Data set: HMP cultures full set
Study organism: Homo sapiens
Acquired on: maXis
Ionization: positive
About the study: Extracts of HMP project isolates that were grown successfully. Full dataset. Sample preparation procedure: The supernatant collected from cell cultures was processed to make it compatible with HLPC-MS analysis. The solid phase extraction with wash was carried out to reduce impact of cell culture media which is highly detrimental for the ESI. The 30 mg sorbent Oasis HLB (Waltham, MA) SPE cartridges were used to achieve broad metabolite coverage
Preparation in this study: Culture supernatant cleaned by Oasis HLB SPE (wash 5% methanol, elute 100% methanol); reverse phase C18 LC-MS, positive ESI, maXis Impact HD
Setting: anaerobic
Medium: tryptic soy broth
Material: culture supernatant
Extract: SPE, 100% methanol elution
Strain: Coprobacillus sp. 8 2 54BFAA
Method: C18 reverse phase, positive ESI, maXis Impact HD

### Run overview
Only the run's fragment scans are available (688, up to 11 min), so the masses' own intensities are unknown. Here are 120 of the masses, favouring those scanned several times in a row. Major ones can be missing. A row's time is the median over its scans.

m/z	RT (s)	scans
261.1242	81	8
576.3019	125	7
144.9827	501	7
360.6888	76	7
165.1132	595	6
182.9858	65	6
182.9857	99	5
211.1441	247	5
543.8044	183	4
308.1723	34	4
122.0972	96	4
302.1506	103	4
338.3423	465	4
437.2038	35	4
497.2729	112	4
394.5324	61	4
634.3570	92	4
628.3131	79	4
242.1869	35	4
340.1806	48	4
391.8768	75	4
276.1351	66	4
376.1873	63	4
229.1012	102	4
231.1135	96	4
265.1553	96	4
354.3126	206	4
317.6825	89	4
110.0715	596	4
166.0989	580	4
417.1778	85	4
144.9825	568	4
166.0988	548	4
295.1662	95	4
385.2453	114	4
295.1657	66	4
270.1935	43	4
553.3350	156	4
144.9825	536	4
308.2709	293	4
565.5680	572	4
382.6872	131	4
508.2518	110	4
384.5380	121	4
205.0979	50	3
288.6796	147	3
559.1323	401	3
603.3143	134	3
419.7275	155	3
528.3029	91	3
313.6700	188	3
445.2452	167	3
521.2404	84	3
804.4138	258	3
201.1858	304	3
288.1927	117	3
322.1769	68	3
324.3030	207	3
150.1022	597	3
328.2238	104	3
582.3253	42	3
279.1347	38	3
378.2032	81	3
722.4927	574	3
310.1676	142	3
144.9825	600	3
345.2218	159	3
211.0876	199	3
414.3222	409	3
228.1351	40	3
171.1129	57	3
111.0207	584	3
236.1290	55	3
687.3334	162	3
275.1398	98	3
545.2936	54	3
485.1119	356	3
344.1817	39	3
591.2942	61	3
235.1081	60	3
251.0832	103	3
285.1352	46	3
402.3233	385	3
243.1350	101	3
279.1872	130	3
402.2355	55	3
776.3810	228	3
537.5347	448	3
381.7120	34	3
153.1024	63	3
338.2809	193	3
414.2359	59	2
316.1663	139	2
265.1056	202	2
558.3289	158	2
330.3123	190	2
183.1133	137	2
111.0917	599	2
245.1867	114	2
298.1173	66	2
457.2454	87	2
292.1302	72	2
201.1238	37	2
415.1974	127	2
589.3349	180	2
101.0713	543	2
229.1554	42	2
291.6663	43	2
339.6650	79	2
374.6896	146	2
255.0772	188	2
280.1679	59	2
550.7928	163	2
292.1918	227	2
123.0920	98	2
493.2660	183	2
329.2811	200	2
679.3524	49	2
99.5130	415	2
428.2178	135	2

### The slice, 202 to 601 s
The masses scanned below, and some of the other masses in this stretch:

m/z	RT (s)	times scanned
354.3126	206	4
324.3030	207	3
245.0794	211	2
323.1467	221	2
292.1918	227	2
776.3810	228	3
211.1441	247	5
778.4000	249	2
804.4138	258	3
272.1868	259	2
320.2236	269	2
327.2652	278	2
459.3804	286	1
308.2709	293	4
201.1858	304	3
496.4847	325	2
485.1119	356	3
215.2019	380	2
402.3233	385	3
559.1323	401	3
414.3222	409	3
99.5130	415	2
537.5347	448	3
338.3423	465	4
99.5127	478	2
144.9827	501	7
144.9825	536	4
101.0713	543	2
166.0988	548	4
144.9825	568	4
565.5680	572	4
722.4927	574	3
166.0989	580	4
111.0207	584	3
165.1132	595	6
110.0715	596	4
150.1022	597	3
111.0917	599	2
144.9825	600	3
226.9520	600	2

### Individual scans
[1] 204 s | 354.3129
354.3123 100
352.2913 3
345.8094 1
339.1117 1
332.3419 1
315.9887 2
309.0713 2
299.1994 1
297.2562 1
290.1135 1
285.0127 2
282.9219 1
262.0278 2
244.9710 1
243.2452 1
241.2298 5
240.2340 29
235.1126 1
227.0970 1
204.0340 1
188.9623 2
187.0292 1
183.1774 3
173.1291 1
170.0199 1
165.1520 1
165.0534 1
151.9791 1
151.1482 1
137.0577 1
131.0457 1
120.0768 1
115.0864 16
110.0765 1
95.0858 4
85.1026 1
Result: Small ions: 115.0864 C5H11N2O+, 95.0858 C7H11+.

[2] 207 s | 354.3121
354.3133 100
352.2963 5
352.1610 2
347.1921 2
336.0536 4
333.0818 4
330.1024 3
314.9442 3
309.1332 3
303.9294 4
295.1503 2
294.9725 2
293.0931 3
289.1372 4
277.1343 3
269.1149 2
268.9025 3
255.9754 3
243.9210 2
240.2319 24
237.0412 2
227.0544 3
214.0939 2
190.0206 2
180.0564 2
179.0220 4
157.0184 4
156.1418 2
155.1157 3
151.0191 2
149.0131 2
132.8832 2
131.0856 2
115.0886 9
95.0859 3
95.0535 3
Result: Small ions: 131.0856 C10H11+, 95.0859 C7H11+.

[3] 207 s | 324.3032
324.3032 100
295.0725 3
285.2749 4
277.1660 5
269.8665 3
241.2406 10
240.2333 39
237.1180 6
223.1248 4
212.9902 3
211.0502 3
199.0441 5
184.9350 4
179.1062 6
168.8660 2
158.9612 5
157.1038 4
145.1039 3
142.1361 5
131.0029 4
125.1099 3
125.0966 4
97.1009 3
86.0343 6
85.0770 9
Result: Small ions: 125.0966 C8H13O+, 97.1009 C7H13+, 85.0770 C4H9N2+.

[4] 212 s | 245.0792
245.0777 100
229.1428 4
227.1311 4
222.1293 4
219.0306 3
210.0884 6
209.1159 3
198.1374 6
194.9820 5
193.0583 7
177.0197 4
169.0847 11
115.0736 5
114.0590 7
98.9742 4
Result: Tentative composition C12H14NaO4+. A better scan would help confirm this.

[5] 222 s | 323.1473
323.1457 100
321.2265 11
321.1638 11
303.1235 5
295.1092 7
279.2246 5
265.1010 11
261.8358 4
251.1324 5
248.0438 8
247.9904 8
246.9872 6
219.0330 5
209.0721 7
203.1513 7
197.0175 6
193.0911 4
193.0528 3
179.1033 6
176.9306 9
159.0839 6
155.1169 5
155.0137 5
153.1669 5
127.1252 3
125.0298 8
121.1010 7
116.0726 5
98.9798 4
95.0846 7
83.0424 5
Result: Tentative composition C15H24NaO6+. Another ion of the same compound would help confirm this.

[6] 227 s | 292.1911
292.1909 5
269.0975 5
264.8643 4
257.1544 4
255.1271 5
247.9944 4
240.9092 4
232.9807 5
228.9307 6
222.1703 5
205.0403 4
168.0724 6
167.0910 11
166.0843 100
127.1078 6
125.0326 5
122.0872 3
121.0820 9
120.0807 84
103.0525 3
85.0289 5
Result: Ion formula C17H26NO3+; adduct and structure open. A better scan would help confirm this. Much of the strong signal is not assigned to this ion.

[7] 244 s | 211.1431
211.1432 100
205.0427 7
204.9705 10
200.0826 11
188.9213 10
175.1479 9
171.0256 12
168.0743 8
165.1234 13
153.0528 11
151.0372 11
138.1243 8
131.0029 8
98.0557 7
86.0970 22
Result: Ion formula C11H19N2O2+; adduct and structure open. A better scan would help confirm this.

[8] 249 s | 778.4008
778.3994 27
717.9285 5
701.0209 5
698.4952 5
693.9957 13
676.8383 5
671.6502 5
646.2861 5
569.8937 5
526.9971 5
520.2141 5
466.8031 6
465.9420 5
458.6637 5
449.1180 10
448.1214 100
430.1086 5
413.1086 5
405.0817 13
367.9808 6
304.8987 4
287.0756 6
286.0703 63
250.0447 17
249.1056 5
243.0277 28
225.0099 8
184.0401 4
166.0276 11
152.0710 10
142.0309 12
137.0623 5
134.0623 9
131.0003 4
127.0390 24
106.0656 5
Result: Small ions: 152.0710 C8H10NO2+, 106.0656 C7H8N+.

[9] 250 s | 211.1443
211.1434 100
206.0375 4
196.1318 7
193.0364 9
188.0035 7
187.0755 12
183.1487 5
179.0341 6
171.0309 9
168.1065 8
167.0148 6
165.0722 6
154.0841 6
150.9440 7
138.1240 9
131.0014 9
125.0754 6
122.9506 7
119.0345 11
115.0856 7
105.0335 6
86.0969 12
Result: Tentative composition C11H19N2O2+.

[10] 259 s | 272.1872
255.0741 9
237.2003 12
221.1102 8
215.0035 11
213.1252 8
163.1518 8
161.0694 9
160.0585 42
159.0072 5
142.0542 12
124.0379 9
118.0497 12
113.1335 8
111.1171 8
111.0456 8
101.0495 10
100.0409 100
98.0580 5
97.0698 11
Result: Tentative composition C14H26NO4+. A better scan would help confirm this. Much of the strong signal is not assigned to this ion.

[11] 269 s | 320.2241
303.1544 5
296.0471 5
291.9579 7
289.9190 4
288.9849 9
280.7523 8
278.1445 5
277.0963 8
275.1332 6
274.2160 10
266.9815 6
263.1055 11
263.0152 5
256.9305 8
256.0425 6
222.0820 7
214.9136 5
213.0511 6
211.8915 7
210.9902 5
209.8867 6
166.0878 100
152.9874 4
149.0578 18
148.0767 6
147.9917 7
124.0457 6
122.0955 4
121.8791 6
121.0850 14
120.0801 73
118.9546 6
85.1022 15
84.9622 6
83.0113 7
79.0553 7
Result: Ion C19H30NO3+, likely [M+H]+ of C19H29NO3; structure open.

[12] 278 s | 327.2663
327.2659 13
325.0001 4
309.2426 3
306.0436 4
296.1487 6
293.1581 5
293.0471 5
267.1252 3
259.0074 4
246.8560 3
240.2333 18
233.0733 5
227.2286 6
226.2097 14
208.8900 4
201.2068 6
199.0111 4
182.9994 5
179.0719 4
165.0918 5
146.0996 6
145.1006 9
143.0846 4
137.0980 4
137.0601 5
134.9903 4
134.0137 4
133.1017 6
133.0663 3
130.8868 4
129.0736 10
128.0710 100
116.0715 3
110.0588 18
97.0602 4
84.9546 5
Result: Ion C18H35N2O3+, likely [M+H]+ of C18H34N2O3; structure open. A better scan would help confirm this.
Fragment ions: 327.2659 precursor; 240.2333 C15H30NO+ loss of C3H5NO2; 165.0918 C10H13O2+; 145.1006 C11H13+; 137.0601 C8H9O2+; 133.1017 C10H13+; 128.0710 C6H10NO2+; 110.0588 C6H8NO+

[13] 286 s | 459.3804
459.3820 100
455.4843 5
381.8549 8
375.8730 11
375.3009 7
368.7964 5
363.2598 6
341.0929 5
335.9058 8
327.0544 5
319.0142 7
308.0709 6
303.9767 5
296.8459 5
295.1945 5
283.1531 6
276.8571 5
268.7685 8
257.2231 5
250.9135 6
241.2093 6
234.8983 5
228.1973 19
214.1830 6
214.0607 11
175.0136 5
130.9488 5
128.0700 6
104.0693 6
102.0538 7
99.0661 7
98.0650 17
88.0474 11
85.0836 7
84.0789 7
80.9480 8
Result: Small ions: 104.0693 C4H10NO2+, 102.0538 C4H8NO2+.

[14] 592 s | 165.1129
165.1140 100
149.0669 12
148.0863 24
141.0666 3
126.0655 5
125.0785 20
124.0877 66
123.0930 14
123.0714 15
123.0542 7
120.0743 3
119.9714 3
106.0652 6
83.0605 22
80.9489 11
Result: Ion formula C8H13N4+; adduct and structure open. A better scan would help confirm this.
Fragment ions: 165.1140 precursor; 148.0863 C8H10N3+ loss of NH3; 124.0877 C6H10N3+ loss of C2H3N; 106.0652 C7H8N+ loss of CH5N3; 83.0605 C4H7N2+ loss of C4H6N2

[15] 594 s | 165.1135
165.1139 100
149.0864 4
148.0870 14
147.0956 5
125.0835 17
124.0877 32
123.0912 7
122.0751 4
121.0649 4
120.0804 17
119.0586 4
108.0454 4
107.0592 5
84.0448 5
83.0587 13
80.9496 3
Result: Ion formula C8H13N4+; adduct and structure open. A better scan would help confirm this.

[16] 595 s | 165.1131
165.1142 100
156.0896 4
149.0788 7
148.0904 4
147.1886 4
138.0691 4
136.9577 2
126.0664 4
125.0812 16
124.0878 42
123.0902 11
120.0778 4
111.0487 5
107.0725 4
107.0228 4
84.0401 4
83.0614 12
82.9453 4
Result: Ion formula C8H13N4+; adduct and structure open. A better scan would help confirm this.

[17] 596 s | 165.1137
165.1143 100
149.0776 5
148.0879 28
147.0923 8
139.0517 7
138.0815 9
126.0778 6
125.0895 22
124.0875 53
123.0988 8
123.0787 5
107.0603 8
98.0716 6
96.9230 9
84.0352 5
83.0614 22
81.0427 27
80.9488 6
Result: Tentative composition C8H13N4+.

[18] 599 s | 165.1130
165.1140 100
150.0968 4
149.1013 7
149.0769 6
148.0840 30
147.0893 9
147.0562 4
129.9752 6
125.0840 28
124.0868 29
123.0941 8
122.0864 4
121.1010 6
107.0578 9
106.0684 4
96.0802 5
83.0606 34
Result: Ion formula C8H13N4+; adduct and structure open. A better scan would help confirm this.

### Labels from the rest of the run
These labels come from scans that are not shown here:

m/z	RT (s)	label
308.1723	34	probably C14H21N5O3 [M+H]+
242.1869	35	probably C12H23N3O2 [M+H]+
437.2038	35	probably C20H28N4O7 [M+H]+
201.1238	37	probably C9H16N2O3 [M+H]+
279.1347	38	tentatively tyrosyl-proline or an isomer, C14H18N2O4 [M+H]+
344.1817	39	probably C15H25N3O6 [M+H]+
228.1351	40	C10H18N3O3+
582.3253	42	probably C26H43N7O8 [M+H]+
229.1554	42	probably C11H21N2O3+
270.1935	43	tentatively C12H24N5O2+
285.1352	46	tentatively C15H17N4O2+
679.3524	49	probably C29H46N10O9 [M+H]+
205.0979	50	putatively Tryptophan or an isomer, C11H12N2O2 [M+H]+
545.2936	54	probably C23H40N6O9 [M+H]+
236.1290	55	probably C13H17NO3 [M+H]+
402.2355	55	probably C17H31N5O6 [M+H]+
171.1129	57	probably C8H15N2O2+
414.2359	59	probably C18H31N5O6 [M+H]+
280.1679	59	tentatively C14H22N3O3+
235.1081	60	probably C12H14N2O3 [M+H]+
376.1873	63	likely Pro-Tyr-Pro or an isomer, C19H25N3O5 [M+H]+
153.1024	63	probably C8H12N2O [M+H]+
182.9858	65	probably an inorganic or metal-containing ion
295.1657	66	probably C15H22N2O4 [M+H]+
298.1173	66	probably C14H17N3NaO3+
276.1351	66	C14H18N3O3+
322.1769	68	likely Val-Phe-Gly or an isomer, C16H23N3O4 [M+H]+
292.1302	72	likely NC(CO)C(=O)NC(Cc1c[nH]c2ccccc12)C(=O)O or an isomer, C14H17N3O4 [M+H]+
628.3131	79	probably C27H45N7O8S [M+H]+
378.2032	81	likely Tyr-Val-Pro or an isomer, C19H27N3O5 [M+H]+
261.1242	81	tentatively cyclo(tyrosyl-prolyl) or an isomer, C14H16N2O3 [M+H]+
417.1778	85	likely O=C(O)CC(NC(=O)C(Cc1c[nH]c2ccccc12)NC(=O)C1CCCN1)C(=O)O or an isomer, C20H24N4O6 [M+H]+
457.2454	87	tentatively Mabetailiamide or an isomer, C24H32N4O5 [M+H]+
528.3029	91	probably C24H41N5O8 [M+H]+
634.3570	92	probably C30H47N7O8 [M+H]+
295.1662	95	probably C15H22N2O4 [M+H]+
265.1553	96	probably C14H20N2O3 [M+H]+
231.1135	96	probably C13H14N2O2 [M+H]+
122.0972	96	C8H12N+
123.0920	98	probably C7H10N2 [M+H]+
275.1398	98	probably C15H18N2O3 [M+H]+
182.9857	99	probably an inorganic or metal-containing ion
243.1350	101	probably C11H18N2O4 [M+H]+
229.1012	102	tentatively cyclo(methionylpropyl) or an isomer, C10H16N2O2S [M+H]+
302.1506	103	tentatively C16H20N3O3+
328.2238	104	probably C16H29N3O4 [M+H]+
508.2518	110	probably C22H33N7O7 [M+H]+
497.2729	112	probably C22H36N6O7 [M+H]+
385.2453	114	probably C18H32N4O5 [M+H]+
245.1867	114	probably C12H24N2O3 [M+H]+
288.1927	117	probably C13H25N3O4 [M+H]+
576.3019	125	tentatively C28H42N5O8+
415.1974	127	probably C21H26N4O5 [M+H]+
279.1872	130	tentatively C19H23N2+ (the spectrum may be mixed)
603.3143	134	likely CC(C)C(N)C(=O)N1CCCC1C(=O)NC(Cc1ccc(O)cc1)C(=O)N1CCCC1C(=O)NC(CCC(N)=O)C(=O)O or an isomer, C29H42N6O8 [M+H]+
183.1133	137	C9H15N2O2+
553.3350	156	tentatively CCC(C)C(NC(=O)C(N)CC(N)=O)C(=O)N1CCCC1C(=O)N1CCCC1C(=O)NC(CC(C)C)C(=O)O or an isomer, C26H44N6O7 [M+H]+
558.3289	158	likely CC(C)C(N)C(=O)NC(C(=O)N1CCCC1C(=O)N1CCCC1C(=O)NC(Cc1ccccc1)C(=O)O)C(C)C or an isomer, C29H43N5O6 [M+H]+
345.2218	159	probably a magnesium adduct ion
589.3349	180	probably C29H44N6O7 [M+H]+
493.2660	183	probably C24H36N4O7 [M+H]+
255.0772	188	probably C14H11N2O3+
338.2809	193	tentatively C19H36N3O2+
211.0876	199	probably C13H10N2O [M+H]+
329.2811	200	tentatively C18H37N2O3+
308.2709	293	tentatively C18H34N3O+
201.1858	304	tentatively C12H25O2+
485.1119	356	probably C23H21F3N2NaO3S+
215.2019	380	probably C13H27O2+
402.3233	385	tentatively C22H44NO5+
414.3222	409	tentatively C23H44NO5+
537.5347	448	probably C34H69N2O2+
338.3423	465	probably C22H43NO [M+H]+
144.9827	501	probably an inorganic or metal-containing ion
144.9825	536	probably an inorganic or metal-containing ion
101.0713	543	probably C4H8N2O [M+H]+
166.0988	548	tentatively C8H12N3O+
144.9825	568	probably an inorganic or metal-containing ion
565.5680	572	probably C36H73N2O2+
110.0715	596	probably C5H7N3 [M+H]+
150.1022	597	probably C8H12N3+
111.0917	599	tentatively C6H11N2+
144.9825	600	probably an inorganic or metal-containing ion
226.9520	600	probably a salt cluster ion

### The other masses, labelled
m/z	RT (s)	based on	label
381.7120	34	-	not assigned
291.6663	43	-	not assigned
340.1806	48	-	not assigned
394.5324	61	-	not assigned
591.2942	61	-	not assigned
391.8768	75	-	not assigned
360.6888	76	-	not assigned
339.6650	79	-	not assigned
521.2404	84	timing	probably [2M+H]+ of the molecule that gives 261.1242 (tentatively cyclo(tyrosyl-prolyl) or an isomer)
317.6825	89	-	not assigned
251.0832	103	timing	probably [M+Na]+ of the molecule that gives 229.1012 (tentatively cyclo(methionylpropyl) or an isomer)
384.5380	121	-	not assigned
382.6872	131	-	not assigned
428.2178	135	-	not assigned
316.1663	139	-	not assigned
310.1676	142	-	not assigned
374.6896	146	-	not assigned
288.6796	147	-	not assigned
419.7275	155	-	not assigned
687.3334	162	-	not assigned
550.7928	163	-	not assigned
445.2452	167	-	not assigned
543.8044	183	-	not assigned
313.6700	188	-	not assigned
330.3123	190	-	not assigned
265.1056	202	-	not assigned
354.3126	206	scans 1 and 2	not assigned
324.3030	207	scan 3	not assigned
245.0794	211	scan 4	tentatively C12H14NaO4+
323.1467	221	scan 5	tentatively C15H24NaO6+
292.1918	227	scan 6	probably C17H26NO3+ (the spectrum may be mixed)
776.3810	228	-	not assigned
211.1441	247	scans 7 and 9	probably C11H19N2O2+
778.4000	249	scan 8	not assigned
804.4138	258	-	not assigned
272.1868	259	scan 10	tentatively C14H26NO4+ (the spectrum may be mixed)
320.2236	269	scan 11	probably C19H29NO3 [M+H]+
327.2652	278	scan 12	probably C18H34N2O3 [M+H]+
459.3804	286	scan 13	not assigned
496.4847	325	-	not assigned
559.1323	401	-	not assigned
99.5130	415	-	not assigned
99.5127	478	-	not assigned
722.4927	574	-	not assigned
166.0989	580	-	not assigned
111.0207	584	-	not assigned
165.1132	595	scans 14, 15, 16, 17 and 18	probably C8H13N4+

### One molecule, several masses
- At 81 s, 2 masses probably come from one molecule, tentatively cyclo(tyrosyl-prolyl) or an isomer (C14H16N2O3): 261.1242 [M+H]+ and 521.2404 [2M+H]+.
- At 102 s, 2 masses probably come from one molecule, tentatively cyclo(methionylpropyl) or an isomer (C10H16N2O2S): 229.1012 [M+H]+ and 251.0832 [M+Na]+.